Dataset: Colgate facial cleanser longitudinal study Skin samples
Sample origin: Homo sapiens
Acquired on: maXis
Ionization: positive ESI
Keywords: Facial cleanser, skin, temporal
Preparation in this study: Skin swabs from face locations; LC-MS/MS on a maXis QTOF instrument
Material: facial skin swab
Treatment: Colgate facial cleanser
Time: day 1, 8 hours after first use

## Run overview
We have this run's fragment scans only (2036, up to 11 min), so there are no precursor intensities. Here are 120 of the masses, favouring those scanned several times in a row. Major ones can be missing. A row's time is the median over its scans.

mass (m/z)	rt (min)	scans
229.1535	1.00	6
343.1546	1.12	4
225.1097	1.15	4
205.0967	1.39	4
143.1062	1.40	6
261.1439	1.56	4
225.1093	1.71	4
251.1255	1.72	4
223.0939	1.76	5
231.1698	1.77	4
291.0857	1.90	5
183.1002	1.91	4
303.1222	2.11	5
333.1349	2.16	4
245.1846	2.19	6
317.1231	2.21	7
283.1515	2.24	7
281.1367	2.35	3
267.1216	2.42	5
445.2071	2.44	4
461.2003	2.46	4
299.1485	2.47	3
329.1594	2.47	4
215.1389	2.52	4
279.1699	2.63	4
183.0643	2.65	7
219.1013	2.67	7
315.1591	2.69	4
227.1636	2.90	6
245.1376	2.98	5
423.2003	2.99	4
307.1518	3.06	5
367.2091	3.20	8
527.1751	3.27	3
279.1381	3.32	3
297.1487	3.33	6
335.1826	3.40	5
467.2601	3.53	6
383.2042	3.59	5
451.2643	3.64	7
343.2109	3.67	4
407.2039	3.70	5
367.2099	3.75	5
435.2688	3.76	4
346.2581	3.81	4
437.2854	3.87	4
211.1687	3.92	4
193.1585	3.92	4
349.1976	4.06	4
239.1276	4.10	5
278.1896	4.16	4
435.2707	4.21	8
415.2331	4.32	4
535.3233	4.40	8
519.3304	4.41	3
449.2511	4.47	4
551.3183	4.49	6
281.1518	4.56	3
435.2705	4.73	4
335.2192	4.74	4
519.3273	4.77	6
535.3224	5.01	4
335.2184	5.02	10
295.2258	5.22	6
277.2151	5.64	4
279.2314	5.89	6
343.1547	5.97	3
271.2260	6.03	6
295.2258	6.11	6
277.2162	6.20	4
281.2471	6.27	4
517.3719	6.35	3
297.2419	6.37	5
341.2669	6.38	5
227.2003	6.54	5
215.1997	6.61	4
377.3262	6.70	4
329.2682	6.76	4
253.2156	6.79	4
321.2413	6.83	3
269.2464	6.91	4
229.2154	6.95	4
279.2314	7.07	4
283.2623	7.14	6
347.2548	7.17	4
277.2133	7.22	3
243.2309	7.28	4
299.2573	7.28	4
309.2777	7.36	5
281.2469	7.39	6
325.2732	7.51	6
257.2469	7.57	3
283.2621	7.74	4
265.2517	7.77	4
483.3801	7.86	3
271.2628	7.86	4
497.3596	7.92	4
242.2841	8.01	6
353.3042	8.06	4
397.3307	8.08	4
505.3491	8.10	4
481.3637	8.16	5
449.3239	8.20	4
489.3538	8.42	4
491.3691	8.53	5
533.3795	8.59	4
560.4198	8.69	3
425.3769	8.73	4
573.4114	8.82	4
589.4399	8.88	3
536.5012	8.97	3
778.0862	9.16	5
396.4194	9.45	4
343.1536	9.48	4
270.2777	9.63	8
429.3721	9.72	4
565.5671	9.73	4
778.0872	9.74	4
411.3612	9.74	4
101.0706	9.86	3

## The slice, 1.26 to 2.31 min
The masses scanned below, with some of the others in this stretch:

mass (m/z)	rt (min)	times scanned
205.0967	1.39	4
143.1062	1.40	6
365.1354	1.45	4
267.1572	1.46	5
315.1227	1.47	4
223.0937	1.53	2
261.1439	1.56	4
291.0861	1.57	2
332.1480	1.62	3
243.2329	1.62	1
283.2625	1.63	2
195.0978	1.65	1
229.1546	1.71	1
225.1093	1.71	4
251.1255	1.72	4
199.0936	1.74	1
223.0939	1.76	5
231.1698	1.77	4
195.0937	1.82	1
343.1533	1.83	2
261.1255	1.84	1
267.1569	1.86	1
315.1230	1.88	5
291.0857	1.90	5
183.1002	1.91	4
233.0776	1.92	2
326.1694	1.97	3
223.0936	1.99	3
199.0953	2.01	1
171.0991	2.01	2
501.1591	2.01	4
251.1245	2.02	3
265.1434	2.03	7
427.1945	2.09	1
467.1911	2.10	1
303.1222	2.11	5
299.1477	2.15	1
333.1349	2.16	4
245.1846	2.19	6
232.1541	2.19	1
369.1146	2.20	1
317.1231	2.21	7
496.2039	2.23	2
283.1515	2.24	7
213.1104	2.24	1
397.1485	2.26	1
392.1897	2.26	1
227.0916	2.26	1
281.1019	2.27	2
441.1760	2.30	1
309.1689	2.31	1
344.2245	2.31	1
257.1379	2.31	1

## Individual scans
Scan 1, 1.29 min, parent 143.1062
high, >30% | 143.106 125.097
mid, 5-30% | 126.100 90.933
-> Ion C8H15O2+, likely [M+H]+ of C8H14O2; structure open.
Possible structures for C8H14O2 [M+H]+ (probability):
  gamma-Octanolactone, CCCCC1CCC(=O)O1, p=0.34
  3-hydroxy-2,2,3-trimethylcyclopentan-1-one, CC1(O)CCC(=O)C1(C)C, p=0.04
  something else, p=0.62
Peaks:
  125.097 C8H13O+
  143.106 precursor

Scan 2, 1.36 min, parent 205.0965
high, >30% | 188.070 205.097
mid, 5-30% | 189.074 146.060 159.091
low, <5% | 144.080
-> [M+H]+ of C11H12N2O2, probably Tryptophan, NC(Cc1c[nH]c2ccccc12)C(=O)O. Class: Indoles and derivatives.
Possible structures for C11H12N2O2 [M+H]+ (probability):
  Tryptophan, NC(Cc1c[nH]c2ccccc12)C(=O)O, p=0.78
  something else, p=0.22
Peaks:
  146.060 C9H8NO+
  159.091 C10H11N2+ tryptophan immonium
  188.070 C11H10NO2+
  205.097 precursor

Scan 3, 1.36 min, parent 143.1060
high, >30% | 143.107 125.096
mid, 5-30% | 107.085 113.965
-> Ion C8H15O2+, likely [M+H]+ of C8H14O2; structure open.
Possible structures for C8H14O2 [M+H]+ (probability):
  gamma-Octanolactone, CCCCC1CCC(=O)O1, p=0.11
  2,2,4,4-tetramethyloxolan-3-one, CC1(C)COC(C)(C)C1=O, p=0.04
  3-pent-4-en-2-yldioxolane, C=CCC(C)C1CCOO1, p=0.03
  2-ethyl-2-methyloxan-3-one, CCC1(C)OCCCC1=O, p=0.03
  5-hydroxy-3-methylhept-6-en-2-one, C=CC(O)CC(C)C(C)=O, p=0.03
  something else, p=0.76
Peaks:
  107.085 C8H11+
  125.096 C8H13O+
  143.107 precursor

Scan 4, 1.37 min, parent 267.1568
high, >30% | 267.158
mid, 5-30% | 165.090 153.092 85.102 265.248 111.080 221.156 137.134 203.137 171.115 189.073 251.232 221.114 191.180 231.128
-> Best ion formula, uncertain: C15H23O4+. A better scan would help confirm this.

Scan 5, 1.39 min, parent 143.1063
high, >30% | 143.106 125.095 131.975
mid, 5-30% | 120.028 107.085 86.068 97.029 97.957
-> Ion C8H15O2+, likely [M+H]+ of C8H14O2; structure open. A better scan would help confirm this.
Possible structures for C8H14O2 [M+H]+ (probability):
  gamma-Octanolactone, CCCCC1CCC(=O)O1, p=0.28
  4,5,6-trimethyloxan-2-one, CC1CC(=O)OC(C)C1C, p=0.04
  5,5,6-trimethyloxan-2-one, CC1OC(=O)CCC1(C)C, p=0.03
  something else, p=0.65
Peaks:
  107.085 C8H11+
  125.095 C8H13O+
  143.106 precursor

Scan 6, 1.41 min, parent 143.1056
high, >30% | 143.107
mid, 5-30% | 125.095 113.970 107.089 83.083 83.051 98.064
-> Composition C8H15O2+; not identified further. A better scan would help confirm this.

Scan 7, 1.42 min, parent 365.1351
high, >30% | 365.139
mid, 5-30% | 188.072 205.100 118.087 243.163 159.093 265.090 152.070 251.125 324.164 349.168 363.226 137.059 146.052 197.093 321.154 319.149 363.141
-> Best ion formula, uncertain: C20H22NaO5+. This ion alone may not settle the call.

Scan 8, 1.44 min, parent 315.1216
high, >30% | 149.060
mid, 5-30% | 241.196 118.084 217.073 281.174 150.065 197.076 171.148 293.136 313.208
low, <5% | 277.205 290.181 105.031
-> Composition C18H19O5+; not identified further. A better scan would help confirm this.

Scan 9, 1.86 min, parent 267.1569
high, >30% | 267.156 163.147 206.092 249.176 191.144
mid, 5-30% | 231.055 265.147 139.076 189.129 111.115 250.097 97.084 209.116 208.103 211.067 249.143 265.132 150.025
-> Best ion formula, uncertain: C15H23O4+. A better scan would help confirm this.

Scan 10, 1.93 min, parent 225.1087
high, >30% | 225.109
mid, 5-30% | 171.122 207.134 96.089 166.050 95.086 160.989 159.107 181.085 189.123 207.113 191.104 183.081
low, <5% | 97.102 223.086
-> Best ion formula, uncertain: C10H18NaO4+. A better scan would help confirm this.

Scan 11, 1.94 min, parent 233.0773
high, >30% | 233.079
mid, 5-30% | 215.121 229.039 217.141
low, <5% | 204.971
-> Best ion formula, uncertain: C11H14NaO4+. A better scan would help confirm this.

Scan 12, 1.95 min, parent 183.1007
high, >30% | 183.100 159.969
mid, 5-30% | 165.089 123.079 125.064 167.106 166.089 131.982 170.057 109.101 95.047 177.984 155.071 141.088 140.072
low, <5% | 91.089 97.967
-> Ion C10H15O3+, likely [M+H]+ of C10H14O3; structure open.

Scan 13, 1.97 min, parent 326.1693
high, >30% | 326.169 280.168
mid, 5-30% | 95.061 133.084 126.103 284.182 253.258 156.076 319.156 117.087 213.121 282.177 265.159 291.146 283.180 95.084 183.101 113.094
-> Best ion formula, uncertain: C15H24N3O5+. A better scan would help confirm this.

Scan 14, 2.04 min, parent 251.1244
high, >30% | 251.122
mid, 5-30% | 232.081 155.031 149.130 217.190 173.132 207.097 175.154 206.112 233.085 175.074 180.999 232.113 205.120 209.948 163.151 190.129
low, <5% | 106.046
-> Losses from the precursor: CH2O2 to 205.120.

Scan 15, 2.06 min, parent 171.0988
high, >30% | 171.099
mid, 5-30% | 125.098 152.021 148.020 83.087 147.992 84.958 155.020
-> Best ion formula, uncertain: C7H16NaO3+. A better scan would help confirm this.

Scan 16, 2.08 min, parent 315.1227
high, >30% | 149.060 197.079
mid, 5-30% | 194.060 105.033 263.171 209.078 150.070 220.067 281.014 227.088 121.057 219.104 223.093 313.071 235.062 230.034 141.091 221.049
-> [M+H]+ of C18H18O5; a weak lead is Diethylene glycol dibenzoate, O=C(OCCOCCOC(=O)c1ccccc1)c1ccccc1 or something close to it.

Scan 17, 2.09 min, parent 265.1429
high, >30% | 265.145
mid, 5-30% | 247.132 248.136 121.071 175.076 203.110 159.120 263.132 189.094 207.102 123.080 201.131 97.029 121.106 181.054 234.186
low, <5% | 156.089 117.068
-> Ion C15H21O4+, likely [M+H]+ of C15H20O4; structure open.

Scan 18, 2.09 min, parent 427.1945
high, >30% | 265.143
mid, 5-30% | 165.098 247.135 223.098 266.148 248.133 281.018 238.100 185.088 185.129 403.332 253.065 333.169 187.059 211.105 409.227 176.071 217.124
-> Best ion formula, uncertain: C21H31O9+.
Peaks:
  187.059 C8H11O5+
  223.098 C12H15O4+
  265.143 C15H21O4+
  333.169 C19H25O5+

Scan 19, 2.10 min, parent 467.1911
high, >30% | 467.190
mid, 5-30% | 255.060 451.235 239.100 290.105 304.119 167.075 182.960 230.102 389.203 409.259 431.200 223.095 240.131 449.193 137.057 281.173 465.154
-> Best ion formula, uncertain: C21H32NaO10+. This ion alone may not settle the call. Much of the strong signal is not assigned to this ion.

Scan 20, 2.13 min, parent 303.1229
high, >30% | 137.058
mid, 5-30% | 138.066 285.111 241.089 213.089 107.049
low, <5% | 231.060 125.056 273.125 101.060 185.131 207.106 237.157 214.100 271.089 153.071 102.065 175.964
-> Composition C17H19O5+; not identified further. A better scan would help confirm this. Much of the strong signal is not assigned to this ion.

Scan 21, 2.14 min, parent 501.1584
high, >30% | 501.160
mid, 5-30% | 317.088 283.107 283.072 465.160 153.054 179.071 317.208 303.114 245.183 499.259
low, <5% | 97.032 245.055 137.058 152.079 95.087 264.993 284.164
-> Best ion formula, uncertain: C20H30NaO13+. A better scan would help confirm this.
Peaks:
  137.058 C6H10NaO2+
  153.054 C8H9O3+
  179.071 C10H11O3+
  264.993 C9H6NaO8+
  317.088 C13H17O9+
  501.160 precursor

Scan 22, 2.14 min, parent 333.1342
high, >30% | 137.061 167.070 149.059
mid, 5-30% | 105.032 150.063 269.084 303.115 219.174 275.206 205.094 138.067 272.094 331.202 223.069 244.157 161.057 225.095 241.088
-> Best ion formula, uncertain: C18H21O6+. A better scan would help confirm this.
Peaks:
  105.032 C7H5O+
  137.061 C8H9O2+
  149.059 C9H9O2+
  167.070 C9H11O3+

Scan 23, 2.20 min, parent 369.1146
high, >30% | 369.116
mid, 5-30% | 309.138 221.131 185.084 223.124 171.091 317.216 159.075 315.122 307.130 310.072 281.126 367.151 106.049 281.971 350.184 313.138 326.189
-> Composition C15H22NaO9+; not identified further. This ion alone may not settle the call.

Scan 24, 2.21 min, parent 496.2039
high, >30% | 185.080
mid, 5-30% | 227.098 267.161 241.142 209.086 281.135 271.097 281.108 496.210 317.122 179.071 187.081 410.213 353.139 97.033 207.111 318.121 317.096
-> Composition C20H34NO13+; not identified further. A better scan would help confirm this.
Peaks:
  179.071 C10H11O3+
  185.080 C9H13O4+
  241.142 C13H21O4+
  271.097 C16H15O4+
  317.122 C14H21O8+

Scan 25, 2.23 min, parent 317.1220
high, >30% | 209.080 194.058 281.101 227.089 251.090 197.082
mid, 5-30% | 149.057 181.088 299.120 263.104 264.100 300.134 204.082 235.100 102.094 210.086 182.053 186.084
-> Composition C14H21O8+; not identified further. A better scan would help confirm this.

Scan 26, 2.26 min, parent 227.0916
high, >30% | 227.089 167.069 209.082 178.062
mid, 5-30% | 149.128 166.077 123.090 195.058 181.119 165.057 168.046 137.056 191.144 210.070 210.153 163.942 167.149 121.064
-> Ion C11H15O5+, likely [M+H]+ of C11H14O5; structure open.

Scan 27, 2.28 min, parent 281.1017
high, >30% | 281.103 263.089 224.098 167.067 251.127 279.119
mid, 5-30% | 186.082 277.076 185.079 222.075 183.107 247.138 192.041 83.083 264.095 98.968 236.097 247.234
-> Best ion formula, uncertain: C14H17O6+. A better scan would help confirm this.

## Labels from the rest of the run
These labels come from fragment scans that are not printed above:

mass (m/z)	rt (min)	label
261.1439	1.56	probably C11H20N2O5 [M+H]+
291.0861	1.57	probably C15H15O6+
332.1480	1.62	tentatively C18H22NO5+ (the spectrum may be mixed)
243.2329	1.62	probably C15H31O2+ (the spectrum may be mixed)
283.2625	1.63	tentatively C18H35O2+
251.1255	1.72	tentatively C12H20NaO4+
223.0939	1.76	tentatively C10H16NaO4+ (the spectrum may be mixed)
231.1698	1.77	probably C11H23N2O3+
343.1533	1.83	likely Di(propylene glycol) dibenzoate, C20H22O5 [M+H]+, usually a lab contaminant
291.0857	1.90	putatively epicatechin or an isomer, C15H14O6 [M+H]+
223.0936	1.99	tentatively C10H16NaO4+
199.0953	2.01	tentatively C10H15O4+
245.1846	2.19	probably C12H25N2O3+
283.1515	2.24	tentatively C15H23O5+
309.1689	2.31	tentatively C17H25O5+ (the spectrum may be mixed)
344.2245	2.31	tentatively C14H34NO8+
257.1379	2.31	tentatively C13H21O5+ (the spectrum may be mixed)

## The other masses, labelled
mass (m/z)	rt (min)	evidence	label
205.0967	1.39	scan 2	likely Tryptophan, C11H12N2O2 [M+H]+
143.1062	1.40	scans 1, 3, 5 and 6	probably C8H14O2 [M+H]+
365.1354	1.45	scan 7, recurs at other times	tentatively C20H22NaO5+ (perhaps background, or a peak's tail)
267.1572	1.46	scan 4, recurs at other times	tentatively C15H23O4+ (perhaps background, or a peak's tail)
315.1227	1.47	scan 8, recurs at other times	probably C18H19O5+ (perhaps background, or a peak's tail)
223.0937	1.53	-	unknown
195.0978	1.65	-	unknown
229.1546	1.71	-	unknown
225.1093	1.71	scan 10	tentatively C10H18NaO4+
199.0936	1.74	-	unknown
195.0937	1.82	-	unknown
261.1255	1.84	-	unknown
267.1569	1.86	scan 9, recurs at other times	tentatively C15H23O4+ (perhaps background, or a peak's tail)
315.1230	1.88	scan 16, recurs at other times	tentatively Diethylene glycol dibenzoate or an isomer, C18H18O5 [M+H]+, usually a lab contaminant (perhaps background, or a peak's tail)
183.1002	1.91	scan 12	probably C10H14O3 [M+H]+
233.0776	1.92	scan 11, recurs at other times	tentatively C11H14NaO4+ (perhaps background, or a peak's tail)
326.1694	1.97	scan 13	tentatively C15H24N3O5+
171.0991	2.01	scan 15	tentatively C7H16NaO3+
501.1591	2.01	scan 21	tentatively C20H30NaO13+
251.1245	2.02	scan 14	unknown
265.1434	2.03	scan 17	probably C15H20O4 [M+H]+
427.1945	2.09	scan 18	tentatively C21H31O9+
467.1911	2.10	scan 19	tentatively C21H32NaO10+ (the spectrum may be mixed)
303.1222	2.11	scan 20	probably C17H19O5+ (the spectrum may be mixed)
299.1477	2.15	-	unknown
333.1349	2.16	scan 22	tentatively C18H21O6+
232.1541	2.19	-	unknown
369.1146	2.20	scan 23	probably C15H22NaO9+
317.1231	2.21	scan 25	probably C14H21O8+
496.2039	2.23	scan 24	probably C20H34NO13+
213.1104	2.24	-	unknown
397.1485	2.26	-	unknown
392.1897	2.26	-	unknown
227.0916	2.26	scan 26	probably C11H14O5 [M+H]+
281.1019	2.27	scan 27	tentatively C14H17O6+
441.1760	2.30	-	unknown